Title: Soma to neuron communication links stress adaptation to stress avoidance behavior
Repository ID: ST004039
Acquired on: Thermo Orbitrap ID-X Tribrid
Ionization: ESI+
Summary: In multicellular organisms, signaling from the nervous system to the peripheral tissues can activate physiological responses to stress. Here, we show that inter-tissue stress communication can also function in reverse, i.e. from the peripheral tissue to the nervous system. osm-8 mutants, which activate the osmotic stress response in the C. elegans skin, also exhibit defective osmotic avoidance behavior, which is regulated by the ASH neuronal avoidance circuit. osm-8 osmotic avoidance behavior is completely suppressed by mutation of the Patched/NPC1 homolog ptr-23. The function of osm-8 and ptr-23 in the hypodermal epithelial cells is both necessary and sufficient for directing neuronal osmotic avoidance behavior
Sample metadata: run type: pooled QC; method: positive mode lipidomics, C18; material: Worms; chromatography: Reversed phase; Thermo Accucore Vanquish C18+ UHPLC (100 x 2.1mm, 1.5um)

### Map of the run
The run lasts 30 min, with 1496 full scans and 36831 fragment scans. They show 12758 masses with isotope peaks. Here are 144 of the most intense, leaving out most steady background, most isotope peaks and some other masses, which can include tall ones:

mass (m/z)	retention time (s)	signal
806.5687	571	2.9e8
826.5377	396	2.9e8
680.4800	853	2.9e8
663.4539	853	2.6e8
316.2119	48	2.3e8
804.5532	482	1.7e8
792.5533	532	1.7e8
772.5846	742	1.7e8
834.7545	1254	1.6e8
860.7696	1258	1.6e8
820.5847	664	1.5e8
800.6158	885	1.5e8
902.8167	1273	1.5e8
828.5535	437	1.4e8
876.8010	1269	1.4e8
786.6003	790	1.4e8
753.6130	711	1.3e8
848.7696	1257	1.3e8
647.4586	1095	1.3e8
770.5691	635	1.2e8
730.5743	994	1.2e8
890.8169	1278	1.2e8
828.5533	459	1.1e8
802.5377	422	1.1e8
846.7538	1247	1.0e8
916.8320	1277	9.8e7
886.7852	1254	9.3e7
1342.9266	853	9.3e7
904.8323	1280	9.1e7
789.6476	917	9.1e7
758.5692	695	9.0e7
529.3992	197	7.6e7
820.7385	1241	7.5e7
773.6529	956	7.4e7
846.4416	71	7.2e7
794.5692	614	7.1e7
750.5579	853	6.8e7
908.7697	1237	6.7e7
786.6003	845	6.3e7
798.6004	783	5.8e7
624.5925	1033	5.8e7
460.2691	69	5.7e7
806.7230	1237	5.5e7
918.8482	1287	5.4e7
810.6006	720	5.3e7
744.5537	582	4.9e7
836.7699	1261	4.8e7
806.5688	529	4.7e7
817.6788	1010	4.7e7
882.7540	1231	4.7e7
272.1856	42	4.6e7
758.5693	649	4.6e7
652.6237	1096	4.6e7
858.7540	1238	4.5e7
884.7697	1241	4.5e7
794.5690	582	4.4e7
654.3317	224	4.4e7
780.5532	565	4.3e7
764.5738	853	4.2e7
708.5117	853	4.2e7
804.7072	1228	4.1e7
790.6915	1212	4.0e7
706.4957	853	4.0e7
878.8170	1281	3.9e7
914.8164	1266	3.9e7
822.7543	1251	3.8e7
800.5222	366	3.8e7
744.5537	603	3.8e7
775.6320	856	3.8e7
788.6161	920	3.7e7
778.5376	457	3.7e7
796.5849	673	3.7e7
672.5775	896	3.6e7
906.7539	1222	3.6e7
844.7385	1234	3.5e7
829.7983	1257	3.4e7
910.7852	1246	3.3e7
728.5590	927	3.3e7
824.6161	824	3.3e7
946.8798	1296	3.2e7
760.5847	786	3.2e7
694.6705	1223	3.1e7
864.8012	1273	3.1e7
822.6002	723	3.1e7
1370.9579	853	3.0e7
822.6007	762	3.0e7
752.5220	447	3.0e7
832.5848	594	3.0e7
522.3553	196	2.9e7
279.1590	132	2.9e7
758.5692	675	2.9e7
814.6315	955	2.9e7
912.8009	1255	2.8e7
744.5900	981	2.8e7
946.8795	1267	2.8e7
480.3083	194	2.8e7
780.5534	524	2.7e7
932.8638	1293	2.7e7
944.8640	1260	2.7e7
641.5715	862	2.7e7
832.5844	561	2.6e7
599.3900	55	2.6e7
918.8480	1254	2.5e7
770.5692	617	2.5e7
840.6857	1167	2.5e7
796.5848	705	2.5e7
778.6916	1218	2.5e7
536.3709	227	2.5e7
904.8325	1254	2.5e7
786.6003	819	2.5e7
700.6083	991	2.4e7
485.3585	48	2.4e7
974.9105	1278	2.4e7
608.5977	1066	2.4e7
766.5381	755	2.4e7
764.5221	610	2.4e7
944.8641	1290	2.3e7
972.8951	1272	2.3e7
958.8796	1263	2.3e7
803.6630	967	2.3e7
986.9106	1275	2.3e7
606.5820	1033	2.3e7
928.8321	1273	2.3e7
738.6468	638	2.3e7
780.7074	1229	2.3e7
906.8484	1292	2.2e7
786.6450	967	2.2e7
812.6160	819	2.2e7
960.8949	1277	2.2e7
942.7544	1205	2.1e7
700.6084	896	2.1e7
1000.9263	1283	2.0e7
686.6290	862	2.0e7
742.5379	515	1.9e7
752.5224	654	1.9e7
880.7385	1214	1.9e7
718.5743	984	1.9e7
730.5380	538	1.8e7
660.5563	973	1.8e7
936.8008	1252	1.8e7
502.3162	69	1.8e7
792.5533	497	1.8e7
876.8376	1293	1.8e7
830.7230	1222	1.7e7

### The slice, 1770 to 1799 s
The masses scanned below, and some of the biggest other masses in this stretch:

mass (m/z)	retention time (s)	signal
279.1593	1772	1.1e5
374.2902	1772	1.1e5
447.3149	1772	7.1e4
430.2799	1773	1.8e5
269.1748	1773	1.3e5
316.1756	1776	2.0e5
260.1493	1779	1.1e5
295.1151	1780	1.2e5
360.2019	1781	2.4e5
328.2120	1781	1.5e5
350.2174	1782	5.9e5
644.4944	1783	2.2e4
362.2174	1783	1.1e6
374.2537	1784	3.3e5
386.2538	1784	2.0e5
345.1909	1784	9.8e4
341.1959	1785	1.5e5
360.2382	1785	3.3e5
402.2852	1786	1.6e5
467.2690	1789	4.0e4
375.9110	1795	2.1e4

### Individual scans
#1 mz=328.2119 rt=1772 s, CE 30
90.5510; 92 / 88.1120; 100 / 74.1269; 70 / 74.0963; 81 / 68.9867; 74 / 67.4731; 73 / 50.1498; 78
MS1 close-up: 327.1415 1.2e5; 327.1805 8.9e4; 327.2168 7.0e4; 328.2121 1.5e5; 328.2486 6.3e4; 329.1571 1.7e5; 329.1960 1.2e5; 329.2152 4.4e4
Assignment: Ion formula probably C17H30NO5+. This scan alone may not settle the call. Some main peaks are unassigned, so the spectrum may be mixed. The spectrum may be mixed.

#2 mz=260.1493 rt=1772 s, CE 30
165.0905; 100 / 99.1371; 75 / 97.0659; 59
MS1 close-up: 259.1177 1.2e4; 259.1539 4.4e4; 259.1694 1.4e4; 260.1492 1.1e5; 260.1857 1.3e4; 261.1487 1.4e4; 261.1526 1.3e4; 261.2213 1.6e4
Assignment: Ion formula probably C12H22NO5+.

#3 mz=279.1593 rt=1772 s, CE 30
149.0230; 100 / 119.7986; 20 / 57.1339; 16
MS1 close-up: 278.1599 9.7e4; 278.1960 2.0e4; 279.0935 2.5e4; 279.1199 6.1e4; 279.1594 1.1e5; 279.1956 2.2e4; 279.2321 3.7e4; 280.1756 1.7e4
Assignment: The ion is C16H23O4+. Likely class: Benzene and substituted derivatives. This scan alone may not settle the call. The spectrum may be mixed.
Assigned peaks: 149.0230: C8H5O3+
Structure candidates for C16H22O4 [M+H]+, most likely first: Dibutyl phthalate, CCCCOC(=O)c1ccccc1C(=O)OCCCC (0.23) | Diisobutyl phthalate, CC(C)COC(=O)c1ccccc1C(=O)OCC(C)C (0.05) | Octyl hydrogen phthalate, CCCCCCCCOC(=O)c1ccccc1C(=O)O (0.04) | other (0.68)

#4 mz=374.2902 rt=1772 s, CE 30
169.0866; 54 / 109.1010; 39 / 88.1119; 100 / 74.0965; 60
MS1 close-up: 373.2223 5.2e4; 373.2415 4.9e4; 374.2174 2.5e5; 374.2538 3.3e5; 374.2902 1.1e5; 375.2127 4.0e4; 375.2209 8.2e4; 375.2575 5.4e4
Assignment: Ion formula probably C20H40NO5+. The spectrum may be mixed.
Assigned peaks: 169.0866: C9H13O3+ | 109.1010: C8H13+ | 88.1119: C5H14N+ | 74.0965: C4H12N+

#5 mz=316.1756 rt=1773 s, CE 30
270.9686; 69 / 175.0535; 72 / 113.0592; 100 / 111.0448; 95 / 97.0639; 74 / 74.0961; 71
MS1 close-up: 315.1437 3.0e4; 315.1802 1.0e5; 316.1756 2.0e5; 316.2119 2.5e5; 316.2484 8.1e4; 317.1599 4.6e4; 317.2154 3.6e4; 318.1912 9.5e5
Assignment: The ion is C15H26NO6+. This scan alone may not settle the call. The spectrum may be mixed.
Assigned peaks: 113.0592: C6H9O2+ | 111.0448: C6H7O2+ | 97.0639: C6H9O+ | 74.0961: C4H12N+

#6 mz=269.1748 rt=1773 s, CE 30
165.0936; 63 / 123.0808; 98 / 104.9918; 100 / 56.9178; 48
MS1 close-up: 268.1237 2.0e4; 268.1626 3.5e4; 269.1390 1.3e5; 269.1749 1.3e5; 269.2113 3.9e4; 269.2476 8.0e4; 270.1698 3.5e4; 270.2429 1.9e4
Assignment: Ion formula probably C15H25O4+. Another ion of the same compound would help confirm this. Some main peaks are unassigned, so the spectrum may be mixed. The spectrum may be mixed.

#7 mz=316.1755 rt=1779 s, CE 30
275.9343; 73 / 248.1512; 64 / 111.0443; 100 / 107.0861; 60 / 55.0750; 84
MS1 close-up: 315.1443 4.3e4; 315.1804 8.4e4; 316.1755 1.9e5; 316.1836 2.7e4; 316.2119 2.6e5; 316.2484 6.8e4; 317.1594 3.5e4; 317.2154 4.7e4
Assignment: The ion is C15H26NO6+. This scan alone may not settle the call. The spectrum may be mixed.

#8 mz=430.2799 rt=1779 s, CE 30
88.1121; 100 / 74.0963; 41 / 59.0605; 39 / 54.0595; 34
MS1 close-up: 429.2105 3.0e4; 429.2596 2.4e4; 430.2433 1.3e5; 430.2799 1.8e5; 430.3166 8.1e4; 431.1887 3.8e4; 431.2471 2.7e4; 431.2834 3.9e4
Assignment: Ion formula probably C22H40NO7+. Another ion of the same compound would help confirm this. The spectrum may be mixed.
Assigned peaks: 88.1121: C5H14N+ | 74.0963: C4H12N+

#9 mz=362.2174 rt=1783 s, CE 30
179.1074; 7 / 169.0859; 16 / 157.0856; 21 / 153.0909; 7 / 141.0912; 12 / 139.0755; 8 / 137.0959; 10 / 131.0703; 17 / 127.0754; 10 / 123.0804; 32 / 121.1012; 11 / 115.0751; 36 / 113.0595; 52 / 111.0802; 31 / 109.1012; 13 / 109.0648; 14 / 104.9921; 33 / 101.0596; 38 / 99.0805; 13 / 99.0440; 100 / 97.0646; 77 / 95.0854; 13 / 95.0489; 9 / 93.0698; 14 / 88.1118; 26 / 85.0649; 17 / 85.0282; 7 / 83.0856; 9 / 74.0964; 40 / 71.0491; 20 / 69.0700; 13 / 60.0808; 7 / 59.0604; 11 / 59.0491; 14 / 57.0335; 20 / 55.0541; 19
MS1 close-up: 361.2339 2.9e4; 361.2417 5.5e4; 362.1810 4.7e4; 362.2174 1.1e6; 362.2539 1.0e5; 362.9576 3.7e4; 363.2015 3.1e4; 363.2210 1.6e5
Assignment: The ion is C17H32NO7+.
Assigned peaks: 179.1074: C11H15O2+ | 169.0859: C9H13O3+ | 157.0856: C8H13O3+ | 153.0909: C9H13O2+ | 141.0912: C8H13O2+ | 139.0755: C8H11O2+ | 137.0959: C9H13O+ | 131.0703: C6H11O3+ | 127.0754: C7H11O2+ | 123.0804: C8H11O+ | 121.1012: C9H13+ | 115.0751: C6H11O2+ | 113.0595: C6H9O2+ | 111.0802: C7H11O+ | 109.1012: C8H13+ | 109.0648: C7H9O+ | 101.0596: C5H9O2+ | 99.0805: C6H11O+ | 99.0440: C5H7O2+ | 97.0646: C6H9O+ | 95.0854: C7H11+ | 95.0489: C6H7O+ | 93.0698: C7H9+ | 85.0649: C5H9O+ | 85.0282: C4H5O2+ | 83.0856: C6H11+ | 71.0491: C4H7O+ | 69.0700: C5H9+ | 59.0491: C3H7O+ | 57.0335: C3H5O+ | 55.0541: C4H7+

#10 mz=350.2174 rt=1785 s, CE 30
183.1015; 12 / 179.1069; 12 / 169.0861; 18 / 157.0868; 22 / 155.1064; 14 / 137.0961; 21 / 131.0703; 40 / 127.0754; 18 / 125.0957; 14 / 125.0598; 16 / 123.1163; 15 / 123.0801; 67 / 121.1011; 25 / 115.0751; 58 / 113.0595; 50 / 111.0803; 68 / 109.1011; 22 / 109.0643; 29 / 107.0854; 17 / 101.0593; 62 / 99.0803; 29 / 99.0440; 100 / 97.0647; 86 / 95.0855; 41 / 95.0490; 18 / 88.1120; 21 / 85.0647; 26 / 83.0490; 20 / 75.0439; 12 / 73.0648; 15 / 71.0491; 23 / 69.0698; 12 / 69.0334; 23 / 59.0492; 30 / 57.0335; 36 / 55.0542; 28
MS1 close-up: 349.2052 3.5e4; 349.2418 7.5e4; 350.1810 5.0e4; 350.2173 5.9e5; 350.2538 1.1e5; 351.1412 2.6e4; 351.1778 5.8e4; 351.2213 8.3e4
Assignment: The ion is C16H32NO7+.
Assigned peaks: 183.1015: C10H15O3+ | 179.1069: C11H15O2+ | 169.0861: C9H13O3+ | 155.1064: C9H15O2+ | 137.0961: C9H13O+ | 131.0703: C6H11O3+ | 127.0754: C7H11O2+ | 125.0957: C8H13O+ | 125.0598: C7H9O2+ | 123.1163: C9H15+ | 123.0801: C8H11O+ | 121.1011: C9H13+ | 115.0751: C6H11O2+ | 113.0595: C6H9O2+ | 111.0803: C7H11O+ | 109.1011: C8H13+ | 109.0643: C7H9O+ | 107.0854: C8H11+ | 101.0593: C5H9O2+ | 99.0803: C6H11O+ | 99.0440: C5H7O2+ | 97.0647: C6H9O+ | 95.0855: C7H11+ | 95.0490: C6H7O+ | 85.0647: C5H9O+ | 83.0490: C5H7O+ | 75.0439: C3H7O2+ | 73.0648: C4H9O+ | 71.0491: C4H7O+ | 69.0698: C5H9+ | 69.0334: C4H5O+ | 59.0492: C3H7O+ | 57.0335: C3H5O+ | 55.0542: C4H7+

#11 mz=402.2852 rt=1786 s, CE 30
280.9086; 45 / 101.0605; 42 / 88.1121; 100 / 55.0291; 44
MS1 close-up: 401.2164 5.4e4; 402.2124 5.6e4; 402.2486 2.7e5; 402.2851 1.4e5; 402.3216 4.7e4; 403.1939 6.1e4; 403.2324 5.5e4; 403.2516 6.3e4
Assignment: Ion formula probably C21H40NO6+. This scan alone may not settle the call. The spectrum may be mixed.
Assigned peaks: 101.0605: C5H9O2+ | 88.1121: C5H14N+

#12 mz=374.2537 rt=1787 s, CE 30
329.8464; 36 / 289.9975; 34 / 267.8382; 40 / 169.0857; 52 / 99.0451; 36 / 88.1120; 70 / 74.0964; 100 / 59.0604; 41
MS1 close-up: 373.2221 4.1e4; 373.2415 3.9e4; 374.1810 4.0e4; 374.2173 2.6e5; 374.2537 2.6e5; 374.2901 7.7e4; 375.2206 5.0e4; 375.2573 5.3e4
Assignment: Ion formula probably C19H36NO6+. This scan alone may not settle the call. The spectrum may be mixed.
Assigned peaks: 169.0857: C9H13O3+ | 88.1120: C5H14N+ | 74.0964: C4H12N+

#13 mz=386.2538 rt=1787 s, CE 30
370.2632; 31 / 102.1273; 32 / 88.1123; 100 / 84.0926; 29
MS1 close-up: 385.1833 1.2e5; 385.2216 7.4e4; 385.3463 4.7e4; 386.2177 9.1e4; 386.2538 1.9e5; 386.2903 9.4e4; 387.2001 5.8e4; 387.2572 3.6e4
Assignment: Ion formula probably C20H36NO6+. This scan alone may not settle the call. The spectrum may be mixed.
Assigned peaks: 102.1273: C6H16N+ | 88.1123: C5H14N+

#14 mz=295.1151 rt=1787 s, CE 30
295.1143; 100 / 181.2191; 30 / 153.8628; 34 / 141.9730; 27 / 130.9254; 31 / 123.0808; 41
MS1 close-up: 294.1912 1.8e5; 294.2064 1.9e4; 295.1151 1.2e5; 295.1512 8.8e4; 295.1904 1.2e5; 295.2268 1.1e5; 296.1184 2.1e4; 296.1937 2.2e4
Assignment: The ion is C13H20NaO6+. Another ion of the same compound would help confirm this. The spectrum may be mixed.

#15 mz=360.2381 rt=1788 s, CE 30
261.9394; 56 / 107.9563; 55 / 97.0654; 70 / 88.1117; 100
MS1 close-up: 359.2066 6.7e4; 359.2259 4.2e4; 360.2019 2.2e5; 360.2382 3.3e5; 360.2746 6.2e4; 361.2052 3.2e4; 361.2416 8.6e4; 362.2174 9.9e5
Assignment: Ion formula probably C18H34NO6+.
Assigned peaks: 97.0654: C6H9O+ | 88.1117: C5H14N+

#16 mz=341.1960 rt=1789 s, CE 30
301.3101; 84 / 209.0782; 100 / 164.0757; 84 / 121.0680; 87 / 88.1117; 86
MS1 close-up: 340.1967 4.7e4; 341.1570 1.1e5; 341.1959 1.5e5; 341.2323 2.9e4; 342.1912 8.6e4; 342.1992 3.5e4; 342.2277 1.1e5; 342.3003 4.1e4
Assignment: Ion formula probably C18H29O6+. This scan alone may not settle the call. Some main peaks are unassigned, so the spectrum may be mixed. The spectrum may be mixed.

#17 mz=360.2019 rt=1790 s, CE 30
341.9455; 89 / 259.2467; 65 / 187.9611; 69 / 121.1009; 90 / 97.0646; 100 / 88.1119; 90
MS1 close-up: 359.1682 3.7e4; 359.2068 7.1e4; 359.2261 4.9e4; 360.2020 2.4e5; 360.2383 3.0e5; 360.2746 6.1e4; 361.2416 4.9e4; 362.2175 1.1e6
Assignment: Ion formula probably C17H30NO7+. This scan alone may not settle the call. The spectrum may be mixed.
Assigned peaks: 121.1009: C9H13+ | 97.0646: C6H9O+ | 88.1119: C5H14N+

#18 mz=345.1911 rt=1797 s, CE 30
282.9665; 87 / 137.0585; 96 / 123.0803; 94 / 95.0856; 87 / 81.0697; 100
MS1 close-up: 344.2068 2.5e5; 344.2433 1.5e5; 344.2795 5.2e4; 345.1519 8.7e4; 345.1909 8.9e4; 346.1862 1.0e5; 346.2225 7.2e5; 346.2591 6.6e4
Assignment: The ion is C17H29O7+. Another ion of the same compound would help confirm this.
Assigned peaks: 137.0585: C8H9O2+ | 123.0803: C8H11O+ | 95.0856: C7H11+ | 81.0697: C6H9+

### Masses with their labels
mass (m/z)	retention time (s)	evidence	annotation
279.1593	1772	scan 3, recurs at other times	probably C16H23O4+ (the spectrum may be mixed) (perhaps background, or a peak's tail)
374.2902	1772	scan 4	tentatively C20H40NO5+ (the spectrum may be mixed)
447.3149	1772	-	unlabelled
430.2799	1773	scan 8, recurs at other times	tentatively C22H40NO7+ (the spectrum may be mixed) (perhaps background, or a peak's tail)
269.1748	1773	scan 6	tentatively C15H25O4+ (the spectrum may be mixed)
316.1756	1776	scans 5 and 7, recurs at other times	probably C15H26NO6+ (the spectrum may be mixed) (perhaps background, or a peak's tail)
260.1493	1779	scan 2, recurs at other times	tentatively C12H22NO5+ (perhaps background, or a peak's tail)
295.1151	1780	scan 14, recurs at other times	probably C13H20NaO6+ (the spectrum may be mixed) (perhaps background, or a peak's tail)
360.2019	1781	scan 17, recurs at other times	tentatively C17H30NO7+ (the spectrum may be mixed) (perhaps background, or a peak's tail)
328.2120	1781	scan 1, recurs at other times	tentatively C17H30NO5+ (the spectrum may be mixed) (perhaps background, or a peak's tail)
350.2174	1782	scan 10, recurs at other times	C16H32NO7+ (perhaps background, or a peak's tail)
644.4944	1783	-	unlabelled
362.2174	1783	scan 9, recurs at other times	C17H32NO7+ (perhaps background, or a peak's tail)
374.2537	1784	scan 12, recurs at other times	tentatively C19H36NO6+ (the spectrum may be mixed) (perhaps background, or a peak's tail)
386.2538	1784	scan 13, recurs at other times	tentatively C20H36NO6+ (the spectrum may be mixed) (perhaps background, or a peak's tail)
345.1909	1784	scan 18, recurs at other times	probably C17H29O7+ (perhaps background, or a peak's tail)
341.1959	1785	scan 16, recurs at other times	tentatively C18H29O6+ (the spectrum may be mixed) (perhaps background, or a peak's tail)
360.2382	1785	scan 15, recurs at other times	tentatively C18H34NO6+ (perhaps background, or a peak's tail)
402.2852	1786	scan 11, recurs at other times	tentatively C21H40NO6+ (the spectrum may be mixed) (perhaps background, or a peak's tail)
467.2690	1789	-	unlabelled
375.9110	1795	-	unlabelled